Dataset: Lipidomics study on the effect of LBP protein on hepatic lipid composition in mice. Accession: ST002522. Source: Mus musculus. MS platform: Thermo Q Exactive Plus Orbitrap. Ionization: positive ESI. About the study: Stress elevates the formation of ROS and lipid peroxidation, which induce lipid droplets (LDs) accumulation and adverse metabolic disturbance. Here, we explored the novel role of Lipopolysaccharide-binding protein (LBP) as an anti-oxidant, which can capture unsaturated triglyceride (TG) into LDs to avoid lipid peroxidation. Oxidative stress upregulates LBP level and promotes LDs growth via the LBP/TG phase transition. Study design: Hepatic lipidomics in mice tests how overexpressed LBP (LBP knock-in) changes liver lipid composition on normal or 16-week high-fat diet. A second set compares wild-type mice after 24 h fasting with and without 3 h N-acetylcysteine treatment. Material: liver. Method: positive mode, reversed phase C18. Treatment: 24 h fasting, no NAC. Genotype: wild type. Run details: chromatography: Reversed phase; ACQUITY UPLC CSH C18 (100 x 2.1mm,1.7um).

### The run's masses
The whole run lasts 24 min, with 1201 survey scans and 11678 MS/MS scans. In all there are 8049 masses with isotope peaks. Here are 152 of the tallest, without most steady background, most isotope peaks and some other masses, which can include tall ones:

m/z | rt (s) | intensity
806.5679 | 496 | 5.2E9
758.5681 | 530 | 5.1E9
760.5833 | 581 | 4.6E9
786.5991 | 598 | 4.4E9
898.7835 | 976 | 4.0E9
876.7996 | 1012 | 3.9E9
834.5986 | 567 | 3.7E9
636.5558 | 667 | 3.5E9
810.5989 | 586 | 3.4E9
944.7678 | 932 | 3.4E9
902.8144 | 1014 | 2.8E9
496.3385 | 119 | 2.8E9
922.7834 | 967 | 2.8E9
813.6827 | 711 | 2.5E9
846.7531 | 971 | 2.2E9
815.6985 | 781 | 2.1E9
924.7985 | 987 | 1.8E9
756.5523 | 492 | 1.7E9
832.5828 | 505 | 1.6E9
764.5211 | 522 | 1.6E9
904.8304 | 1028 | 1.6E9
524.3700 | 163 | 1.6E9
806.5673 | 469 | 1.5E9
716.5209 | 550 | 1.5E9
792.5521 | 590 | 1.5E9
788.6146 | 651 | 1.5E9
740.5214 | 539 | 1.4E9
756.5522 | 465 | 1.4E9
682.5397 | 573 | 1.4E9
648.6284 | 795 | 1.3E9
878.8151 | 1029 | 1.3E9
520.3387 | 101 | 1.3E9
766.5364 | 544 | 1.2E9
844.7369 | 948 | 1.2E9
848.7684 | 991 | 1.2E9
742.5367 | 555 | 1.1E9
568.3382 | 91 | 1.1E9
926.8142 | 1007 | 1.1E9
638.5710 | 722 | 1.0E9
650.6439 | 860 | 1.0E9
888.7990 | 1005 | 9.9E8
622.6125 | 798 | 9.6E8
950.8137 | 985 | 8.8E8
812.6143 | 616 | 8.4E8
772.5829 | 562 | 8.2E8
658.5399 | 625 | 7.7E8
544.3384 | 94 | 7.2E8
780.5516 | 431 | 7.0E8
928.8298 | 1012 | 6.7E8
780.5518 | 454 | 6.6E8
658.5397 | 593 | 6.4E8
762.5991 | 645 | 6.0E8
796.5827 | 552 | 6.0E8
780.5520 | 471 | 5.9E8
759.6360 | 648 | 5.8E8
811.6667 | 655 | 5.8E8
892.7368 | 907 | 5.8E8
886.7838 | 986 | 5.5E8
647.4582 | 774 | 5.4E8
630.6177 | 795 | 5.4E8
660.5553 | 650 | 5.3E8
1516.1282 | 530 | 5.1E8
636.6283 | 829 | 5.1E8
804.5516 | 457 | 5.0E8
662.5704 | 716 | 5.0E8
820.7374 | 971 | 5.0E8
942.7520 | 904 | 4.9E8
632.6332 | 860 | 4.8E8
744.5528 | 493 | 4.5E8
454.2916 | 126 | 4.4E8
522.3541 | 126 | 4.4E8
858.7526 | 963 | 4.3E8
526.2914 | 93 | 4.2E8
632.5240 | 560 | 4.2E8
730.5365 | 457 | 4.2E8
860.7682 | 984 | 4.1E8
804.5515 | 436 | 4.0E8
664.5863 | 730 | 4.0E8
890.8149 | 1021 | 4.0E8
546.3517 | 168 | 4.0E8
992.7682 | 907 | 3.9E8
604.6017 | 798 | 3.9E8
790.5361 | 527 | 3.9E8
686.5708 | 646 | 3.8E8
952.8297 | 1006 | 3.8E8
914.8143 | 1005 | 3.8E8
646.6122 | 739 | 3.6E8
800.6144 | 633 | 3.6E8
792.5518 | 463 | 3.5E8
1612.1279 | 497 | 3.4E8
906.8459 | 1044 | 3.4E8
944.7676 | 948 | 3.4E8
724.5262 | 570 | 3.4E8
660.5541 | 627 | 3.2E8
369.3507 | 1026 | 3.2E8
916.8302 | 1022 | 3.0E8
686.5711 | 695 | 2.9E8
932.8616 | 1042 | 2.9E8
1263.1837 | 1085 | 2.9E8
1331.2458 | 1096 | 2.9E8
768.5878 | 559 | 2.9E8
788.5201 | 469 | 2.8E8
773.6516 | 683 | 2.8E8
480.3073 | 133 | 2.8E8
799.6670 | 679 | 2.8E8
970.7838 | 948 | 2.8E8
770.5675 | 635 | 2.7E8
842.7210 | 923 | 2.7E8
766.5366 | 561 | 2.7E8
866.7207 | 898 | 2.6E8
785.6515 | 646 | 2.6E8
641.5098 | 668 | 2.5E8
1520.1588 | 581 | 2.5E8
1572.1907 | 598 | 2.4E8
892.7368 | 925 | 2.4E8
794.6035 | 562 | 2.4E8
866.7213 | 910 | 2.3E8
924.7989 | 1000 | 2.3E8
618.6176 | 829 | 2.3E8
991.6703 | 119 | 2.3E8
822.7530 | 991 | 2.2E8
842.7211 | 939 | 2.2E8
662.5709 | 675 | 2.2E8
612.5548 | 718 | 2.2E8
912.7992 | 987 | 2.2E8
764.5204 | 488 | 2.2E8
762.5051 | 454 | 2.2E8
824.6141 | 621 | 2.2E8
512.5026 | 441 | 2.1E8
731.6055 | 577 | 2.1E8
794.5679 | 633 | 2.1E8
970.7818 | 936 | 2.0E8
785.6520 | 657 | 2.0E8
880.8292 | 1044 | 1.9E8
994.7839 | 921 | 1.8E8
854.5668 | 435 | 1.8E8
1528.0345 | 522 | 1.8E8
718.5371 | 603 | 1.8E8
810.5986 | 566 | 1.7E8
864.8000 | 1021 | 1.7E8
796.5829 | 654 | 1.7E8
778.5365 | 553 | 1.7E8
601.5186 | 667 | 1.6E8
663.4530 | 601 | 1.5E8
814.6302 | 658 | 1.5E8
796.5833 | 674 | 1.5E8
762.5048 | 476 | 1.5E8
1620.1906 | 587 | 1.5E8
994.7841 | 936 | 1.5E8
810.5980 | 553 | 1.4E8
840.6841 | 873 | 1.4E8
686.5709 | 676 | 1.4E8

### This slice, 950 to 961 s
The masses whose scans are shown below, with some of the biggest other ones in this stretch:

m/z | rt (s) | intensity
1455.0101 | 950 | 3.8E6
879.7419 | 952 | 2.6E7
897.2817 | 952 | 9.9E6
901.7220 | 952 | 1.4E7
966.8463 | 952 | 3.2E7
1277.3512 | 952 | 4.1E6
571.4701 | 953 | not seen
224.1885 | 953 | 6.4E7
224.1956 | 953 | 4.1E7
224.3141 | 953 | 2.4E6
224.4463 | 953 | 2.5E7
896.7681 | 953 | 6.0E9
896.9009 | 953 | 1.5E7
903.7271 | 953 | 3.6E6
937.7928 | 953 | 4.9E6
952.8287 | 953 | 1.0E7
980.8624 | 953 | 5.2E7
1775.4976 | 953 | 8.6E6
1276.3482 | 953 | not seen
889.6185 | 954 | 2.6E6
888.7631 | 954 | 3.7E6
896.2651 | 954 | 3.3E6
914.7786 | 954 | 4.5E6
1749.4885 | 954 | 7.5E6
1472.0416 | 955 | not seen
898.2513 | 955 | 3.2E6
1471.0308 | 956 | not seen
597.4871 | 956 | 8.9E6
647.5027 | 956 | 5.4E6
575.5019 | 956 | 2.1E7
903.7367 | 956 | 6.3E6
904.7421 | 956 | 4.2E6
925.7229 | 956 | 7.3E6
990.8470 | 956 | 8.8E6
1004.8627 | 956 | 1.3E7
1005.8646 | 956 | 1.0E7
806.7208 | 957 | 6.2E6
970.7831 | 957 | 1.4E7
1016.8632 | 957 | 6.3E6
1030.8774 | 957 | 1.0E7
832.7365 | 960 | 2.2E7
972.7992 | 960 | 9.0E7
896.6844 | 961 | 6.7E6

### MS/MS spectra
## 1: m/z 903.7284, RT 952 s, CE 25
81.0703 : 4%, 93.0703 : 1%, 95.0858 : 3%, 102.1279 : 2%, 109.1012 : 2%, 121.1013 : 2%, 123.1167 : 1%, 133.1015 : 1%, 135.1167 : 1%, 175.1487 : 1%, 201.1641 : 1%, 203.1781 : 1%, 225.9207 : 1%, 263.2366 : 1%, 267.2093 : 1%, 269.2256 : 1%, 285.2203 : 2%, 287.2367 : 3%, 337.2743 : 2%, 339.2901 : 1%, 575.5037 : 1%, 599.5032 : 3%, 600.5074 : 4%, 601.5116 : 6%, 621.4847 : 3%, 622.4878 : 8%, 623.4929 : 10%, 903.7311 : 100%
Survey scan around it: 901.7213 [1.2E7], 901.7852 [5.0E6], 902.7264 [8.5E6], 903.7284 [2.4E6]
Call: Best ion formula, uncertain: C57H98NaO6+. What was isolated is the M+2 isotope of that ion. Estimated probability 0.54.

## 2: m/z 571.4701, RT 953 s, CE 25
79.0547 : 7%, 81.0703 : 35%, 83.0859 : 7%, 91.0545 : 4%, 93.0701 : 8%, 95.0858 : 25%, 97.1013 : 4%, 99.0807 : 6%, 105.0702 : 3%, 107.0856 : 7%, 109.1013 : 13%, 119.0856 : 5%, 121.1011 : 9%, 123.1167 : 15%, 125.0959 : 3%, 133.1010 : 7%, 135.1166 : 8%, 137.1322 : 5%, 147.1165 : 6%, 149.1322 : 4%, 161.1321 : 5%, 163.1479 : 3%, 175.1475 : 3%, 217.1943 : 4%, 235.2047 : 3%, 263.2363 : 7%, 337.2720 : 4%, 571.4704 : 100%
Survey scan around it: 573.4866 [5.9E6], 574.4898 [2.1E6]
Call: Best ion formula, uncertain: C37H63O4+.
Annotated peaks:
79.0547 C6H7+
81.0703 C6H9+
83.0859 C6H11+
91.0545 C7H7+
93.0701 C7H9+
95.0858 C7H11+
97.1013 C7H13+
99.0807 C6H11O+
105.0702 C8H9+
107.0856 C8H11+
109.1013 C8H13+
119.0856 C9H11+
121.1011 C9H13+
123.1167 C9H15+
125.0959 C8H13O+
133.1010 C10H13+
135.1166 C10H15+
137.1322 C10H17+
147.1165 C11H15+
149.1322 C11H17+
161.1321 C12H17+
163.1479 C12H19+
175.1475 C13H19+
263.2363 C18H31O+
571.4704 C37H63O4+ precursor

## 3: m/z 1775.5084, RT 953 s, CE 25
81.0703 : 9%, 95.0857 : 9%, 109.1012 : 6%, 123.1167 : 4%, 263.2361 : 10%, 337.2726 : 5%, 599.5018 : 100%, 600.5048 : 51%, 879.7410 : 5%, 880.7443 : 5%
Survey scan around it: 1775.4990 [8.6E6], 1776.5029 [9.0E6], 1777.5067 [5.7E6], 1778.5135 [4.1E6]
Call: Composition C114H200NO12+; not identified further. This ion alone may not settle the call. Much of the strong signal is not assigned to this ion.

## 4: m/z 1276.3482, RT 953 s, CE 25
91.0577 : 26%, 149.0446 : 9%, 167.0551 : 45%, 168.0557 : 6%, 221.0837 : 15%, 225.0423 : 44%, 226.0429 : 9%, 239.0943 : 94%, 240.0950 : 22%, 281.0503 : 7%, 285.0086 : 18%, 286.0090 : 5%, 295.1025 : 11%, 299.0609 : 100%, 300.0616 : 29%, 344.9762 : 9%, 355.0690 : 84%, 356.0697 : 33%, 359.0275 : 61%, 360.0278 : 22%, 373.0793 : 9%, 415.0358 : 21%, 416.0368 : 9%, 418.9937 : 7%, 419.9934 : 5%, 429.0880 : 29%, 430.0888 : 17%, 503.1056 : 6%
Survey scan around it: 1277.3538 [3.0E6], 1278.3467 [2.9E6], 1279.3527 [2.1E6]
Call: Reads as siloxane background ion. Estimated probability 0.95.

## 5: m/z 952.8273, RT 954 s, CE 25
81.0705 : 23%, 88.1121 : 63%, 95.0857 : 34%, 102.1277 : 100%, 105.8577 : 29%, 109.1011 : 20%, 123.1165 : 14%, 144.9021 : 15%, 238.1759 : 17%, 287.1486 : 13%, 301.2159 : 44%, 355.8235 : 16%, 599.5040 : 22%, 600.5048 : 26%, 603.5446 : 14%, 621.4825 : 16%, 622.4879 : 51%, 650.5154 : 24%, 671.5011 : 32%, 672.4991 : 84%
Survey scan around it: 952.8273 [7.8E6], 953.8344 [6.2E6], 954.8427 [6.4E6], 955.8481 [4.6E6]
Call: Best ion formula, uncertain: C61H110NO6+. A better scan would help confirm this. Estimated probability 0.90.
Annotated peaks:
81.0705 C6H9+
95.0857 C7H11+
109.1011 C8H13+
123.1165 C9H15+
287.1486 C14H23O6+
301.2159 C20H29O2+
599.5040 C39H67O4+

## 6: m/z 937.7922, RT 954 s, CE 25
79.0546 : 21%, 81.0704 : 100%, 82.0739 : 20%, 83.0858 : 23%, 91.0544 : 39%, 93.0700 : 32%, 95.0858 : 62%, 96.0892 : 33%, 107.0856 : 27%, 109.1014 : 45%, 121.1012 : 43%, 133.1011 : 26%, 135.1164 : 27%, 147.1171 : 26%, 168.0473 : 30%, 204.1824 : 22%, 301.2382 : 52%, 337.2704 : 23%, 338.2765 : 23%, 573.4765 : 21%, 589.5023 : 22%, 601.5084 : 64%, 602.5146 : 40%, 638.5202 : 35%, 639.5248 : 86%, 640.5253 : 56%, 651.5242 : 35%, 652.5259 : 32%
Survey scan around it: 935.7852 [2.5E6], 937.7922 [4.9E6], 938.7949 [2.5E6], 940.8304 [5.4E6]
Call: Composition C59H105N2O6+; not identified further. This ion alone may not settle the call. Estimated probability 0.90.
Annotated peaks:
79.0546 C6H7+
81.0704 C6H9+
83.0858 C6H11+
91.0544 C7H7+
93.0700 C7H9+
95.0858 C7H11+
107.0856 C8H11+
109.1014 C8H13+
121.1012 C9H13+
133.1011 C10H13+
135.1164 C10H15+
147.1171 C11H15+
301.2382 C17H33O4+
337.2704 C16H37N2O5+
573.4765 C36H63NO4+•
601.5084 C38H67NO4+•
602.5146 C38H68NO4+
639.5248 C41H69NO4+•
651.5242 C42H69NO4+•

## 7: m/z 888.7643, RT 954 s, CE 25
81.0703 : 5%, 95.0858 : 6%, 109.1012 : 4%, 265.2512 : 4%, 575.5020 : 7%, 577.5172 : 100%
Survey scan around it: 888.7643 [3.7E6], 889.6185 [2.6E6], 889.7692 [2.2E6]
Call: Composition C55H102NO7+; not identified further.

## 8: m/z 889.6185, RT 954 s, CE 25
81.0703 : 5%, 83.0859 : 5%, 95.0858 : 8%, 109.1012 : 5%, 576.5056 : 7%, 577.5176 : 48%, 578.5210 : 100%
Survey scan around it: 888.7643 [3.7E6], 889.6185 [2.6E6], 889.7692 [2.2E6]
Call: Fragments with one fitting formula: 109.1012 C8H13+, 95.0858 C7H11+, 81.0703 C6H9+. No formula scored well. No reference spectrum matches.

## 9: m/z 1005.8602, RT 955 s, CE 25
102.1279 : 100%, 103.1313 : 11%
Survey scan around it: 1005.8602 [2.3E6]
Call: Best ion formula, uncertain: C65H114NO6+. What was isolated is the M+1 isotope of that ion. Estimated probability 0.71.

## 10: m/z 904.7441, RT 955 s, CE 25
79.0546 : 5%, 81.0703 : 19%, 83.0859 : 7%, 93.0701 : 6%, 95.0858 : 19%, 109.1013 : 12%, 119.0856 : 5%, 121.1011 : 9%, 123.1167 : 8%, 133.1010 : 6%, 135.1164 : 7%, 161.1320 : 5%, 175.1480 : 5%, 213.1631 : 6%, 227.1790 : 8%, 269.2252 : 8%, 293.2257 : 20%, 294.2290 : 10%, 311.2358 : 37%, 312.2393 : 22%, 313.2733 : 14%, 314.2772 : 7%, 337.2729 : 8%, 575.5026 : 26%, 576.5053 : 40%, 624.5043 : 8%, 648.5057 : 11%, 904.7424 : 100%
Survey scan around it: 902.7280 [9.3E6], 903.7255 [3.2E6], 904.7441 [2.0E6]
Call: Best ion formula, uncertain: C59H99O6+. What was isolated is the M+1 isotope of that ion. Estimated probability 0.80.

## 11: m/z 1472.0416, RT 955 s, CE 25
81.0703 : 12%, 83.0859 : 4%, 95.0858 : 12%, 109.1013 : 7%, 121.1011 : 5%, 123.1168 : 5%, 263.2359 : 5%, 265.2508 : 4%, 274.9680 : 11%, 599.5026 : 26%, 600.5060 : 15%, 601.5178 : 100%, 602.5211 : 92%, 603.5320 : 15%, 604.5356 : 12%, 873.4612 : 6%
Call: Composition C81H150NO17P2+; not identified further. What was isolated is the M+1 isotope of that ion.

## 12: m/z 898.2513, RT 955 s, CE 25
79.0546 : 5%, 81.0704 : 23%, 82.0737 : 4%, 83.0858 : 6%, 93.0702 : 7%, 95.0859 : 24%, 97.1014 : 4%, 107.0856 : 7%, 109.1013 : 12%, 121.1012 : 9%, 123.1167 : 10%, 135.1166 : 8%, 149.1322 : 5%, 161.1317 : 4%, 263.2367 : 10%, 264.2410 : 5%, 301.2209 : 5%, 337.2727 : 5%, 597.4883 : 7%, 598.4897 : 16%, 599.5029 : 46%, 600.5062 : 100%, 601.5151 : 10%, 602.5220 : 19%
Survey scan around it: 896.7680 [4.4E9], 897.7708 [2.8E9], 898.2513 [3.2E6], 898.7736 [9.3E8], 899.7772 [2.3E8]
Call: Fragments with one fitting formula: 135.1166 C10H15+, 123.1167 C9H15+, 121.1012 C9H13+, 109.1013 C8H13+, 107.0856 C8H11+, 95.0859 C7H11+, 93.0702 C7H9+, 83.0858 C6H11+, 81.0704 C6H9+. No formula scored well. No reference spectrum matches. The spectrum may be mixed.

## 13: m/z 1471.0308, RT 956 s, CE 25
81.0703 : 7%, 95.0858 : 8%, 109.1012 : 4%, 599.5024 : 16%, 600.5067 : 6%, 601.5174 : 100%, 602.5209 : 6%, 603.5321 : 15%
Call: Composition C81H150NO17P2+; not identified further. Much of the strong signal is not assigned to this ion.

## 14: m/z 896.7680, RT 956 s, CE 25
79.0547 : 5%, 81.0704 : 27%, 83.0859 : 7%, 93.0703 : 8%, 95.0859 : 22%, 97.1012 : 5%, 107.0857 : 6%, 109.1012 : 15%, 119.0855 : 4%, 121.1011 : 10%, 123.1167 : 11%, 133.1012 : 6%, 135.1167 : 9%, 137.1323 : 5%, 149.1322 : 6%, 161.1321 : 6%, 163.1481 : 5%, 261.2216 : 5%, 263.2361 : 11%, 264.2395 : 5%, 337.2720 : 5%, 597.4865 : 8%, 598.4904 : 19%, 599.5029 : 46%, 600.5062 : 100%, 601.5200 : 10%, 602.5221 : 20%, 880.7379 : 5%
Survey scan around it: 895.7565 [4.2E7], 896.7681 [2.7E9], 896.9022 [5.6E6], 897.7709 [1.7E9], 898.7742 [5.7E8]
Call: triacylglycerol; TG 54:6; C57H98O6; [M+NH4]+.
Annotated peaks:
79.0547 C6H7+
81.0704 C6H9+
83.0859 C6H11+
93.0703 C7H9+
95.0859 C7H11+
97.1012 C7H13+
107.0857 C8H11+
109.1012 C8H13+
119.0855 C9H11+
121.1011 C9H13+
123.1167 C9H15+
133.1012 C10H13+
135.1167 C10H15+
137.1323 C10H17+
149.1322 C11H17+
161.1321 C12H17+
163.1481 C12H19+
261.2216 C18H29O+
597.4865 C39H65O4+
599.5029 C39H67O4+
601.5200 C39H69O4+
880.7379 C56H98NO6+ loss of CH4

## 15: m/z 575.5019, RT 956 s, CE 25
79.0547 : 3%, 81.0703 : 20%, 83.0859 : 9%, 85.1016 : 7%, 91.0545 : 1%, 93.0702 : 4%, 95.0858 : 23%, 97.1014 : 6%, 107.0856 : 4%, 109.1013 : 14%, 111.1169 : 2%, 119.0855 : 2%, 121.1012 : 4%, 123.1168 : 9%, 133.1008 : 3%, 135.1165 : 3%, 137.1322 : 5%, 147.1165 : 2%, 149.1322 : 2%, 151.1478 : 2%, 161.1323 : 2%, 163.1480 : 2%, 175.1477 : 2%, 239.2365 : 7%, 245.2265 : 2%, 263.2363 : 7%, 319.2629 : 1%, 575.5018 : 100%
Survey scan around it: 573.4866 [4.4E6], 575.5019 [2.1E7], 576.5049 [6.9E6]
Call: Best ion formula, uncertain: C37H67O4+. This spectrum alone may not be enough to confirm it. Estimated probability 0.79.
Annotated peaks:
79.0547 C6H7+
81.0703 C6H9+
83.0859 C6H11+
85.1016 C6H13+
91.0545 C7H7+
93.0702 C7H9+
95.0858 C7H11+
97.1014 C7H13+
107.0856 C8H11+
109.1013 C8H13+
111.1169 C8H15+
119.0855 C9H11+
121.1012 C9H13+
123.1168 C9H15+
133.1008 C10H13+
135.1165 C10H15+
137.1322 C10H17+
147.1165 C11H15+
149.1322 C11H17+
151.1478 C11H19+
161.1323 C12H17+
163.1480 C12H19+
175.1477 C13H19+
239.2365 C16H31O+
245.2265 C18H29+
263.2363 C18H31O+
319.2629 C21H35O2+
575.5018 C37H67O4+ precursor

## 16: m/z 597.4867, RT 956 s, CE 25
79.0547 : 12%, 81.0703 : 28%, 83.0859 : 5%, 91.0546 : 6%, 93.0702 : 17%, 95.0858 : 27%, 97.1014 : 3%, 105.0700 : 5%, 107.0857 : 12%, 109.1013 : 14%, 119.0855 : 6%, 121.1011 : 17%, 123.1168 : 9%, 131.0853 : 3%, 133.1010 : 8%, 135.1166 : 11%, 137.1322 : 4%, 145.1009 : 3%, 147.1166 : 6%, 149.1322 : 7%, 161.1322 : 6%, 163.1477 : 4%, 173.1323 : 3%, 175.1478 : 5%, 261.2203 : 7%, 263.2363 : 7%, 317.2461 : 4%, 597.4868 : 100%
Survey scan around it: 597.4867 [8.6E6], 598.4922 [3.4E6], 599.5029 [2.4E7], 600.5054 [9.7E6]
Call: Best ion formula, uncertain: C39H65O4+.
Annotated peaks:
79.0547 C6H7+
81.0703 C6H9+
83.0859 C6H11+
91.0546 C7H7+
93.0702 C7H9+
95.0858 C7H11+
97.1014 C7H13+
105.0700 C8H9+
107.0857 C8H11+
109.1013 C8H13+
119.0855 C9H11+
121.1011 C9H13+
123.1168 C9H15+
131.0853 C10H11+
133.1010 C10H13+
135.1166 C10H15+
137.1322 C10H17+
145.1009 C11H13+
147.1166 C11H15+
149.1322 C11H17+
161.1322 C12H17+
163.1477 C12H19+
173.1323 C13H17+
175.1478 C13H19+
263.2363 C18H31O+
597.4868 C39H65O4+ precursor

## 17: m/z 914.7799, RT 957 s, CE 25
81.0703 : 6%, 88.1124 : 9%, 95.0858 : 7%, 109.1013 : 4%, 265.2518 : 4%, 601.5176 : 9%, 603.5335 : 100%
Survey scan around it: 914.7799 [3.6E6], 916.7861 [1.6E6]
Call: Best ion formula, uncertain: C57H104NO7+.
Annotated peaks:
81.0703 C6H9+
95.0858 C7H11+
109.1013 C8H13+
265.2518 C18H33O+
601.5176 C39H69O4+
603.5335 C39H71O4+

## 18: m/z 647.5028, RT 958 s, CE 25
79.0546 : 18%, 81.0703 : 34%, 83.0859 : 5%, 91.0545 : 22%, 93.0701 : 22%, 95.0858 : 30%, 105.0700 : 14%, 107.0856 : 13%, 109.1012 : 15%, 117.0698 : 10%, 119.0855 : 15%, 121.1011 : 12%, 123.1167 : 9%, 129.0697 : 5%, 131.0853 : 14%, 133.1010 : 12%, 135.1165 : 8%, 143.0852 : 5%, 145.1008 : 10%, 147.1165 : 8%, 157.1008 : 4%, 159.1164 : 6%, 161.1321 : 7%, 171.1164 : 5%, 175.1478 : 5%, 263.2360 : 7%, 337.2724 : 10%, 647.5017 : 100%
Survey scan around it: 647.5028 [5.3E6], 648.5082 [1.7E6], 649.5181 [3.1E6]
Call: Likely formula C43H68O5 ([M+H-H2O]+, ion C43H67O4+). Estimated probability 0.86.
Annotated peaks:
79.0546 C6H7+
81.0703 C6H9+
83.0859 C6H11+
91.0545 C7H7+
93.0701 C7H9+
95.0858 C7H11+
105.0700 C8H9+
107.0856 C8H11+
109.1012 C8H13+
117.0698 C9H9+
119.0855 C9H11+
121.1011 C9H13+
123.1167 C9H15+
129.0697 C10H9+
131.0853 C10H11+
133.1010 C10H13+
135.1165 C10H15+
143.0852 C11H11+
145.1008 C11H13+
147.1165 C11H15+
157.1008 C12H13+
159.1164 C12H15+
161.1321 C12H17+
171.1164 C13H15+
175.1478 C13H19+
647.5017 C43H67O4+ precursor

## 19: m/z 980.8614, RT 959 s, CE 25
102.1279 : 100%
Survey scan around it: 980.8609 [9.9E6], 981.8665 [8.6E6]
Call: Best ion formula, uncertain: C63H114NO6+. A better scan would help confirm this. Estimated probability 0.77.

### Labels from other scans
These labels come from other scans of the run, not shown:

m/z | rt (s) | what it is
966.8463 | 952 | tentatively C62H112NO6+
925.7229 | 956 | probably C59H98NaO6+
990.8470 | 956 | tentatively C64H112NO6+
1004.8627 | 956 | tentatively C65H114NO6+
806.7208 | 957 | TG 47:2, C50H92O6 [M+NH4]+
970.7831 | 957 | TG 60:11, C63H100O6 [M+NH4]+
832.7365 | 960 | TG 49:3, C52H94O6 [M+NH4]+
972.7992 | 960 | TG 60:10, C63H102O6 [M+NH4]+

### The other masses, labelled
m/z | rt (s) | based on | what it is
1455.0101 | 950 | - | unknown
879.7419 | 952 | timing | probably [M+H]+ of the molecule that gives 896.7681 (TG 54:6)
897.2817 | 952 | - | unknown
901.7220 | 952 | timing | probably [M+Na]+ of the molecule that gives 896.7681 (TG 54:6)
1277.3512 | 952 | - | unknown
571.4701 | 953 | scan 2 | tentatively C37H63O4+ (not in the survey scan, so doubtful)
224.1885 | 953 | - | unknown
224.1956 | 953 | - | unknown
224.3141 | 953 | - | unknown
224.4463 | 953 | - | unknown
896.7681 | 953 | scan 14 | TG 54:6, C57H98O6 [M+NH4]+
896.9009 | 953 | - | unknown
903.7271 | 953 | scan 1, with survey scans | probably an isotope peak of 901.7220
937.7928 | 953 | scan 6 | probably C59H105N2O6+
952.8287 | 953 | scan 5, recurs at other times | tentatively C61H110NO6+ (perhaps background, or a peak's tail)
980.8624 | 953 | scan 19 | tentatively C63H114NO6+
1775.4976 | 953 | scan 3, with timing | probably [2M+NH4]+ of the molecule that gives 896.7681 (TG 54:6)
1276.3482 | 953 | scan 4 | probably a siloxane background ion (not in the survey scan, so doubtful)
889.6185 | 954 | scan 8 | unknown
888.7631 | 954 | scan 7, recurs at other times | probably C55H102NO7+ (perhaps background, or a peak's tail)
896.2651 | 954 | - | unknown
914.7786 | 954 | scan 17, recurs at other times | tentatively C57H104NO7+ (perhaps background, or a peak's tail)
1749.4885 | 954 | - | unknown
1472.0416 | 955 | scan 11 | perhaps an isotope peak of C81H150NO17P2+ (not in the survey scan, so doubtful)
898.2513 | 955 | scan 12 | unknown
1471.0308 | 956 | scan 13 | probably C81H150NO17P2+ (the spectrum may be mixed) (not in the survey scan, so doubtful)
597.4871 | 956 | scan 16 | tentatively C39H65O4+
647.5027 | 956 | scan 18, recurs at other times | probably C43H68O5 [M+H-H2O]+ (perhaps background, or a peak's tail)
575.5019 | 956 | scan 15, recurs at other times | tentatively C37H67O4+ (perhaps background, or a peak's tail)
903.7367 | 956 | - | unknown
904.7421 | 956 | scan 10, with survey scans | probably an isotope peak of 903.7367
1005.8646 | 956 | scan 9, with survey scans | probably an isotope peak of 1004.8627
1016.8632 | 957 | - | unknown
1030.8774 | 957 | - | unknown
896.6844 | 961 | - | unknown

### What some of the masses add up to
- At 953 s, 4 masses probably come from one molecule, TG 54:6 (C57H98O6): 896.7681 [M+NH4]+, 879.7419 [M+H]+, 901.7220 [M+Na]+ and 1775.4976 [2M+NH4]+.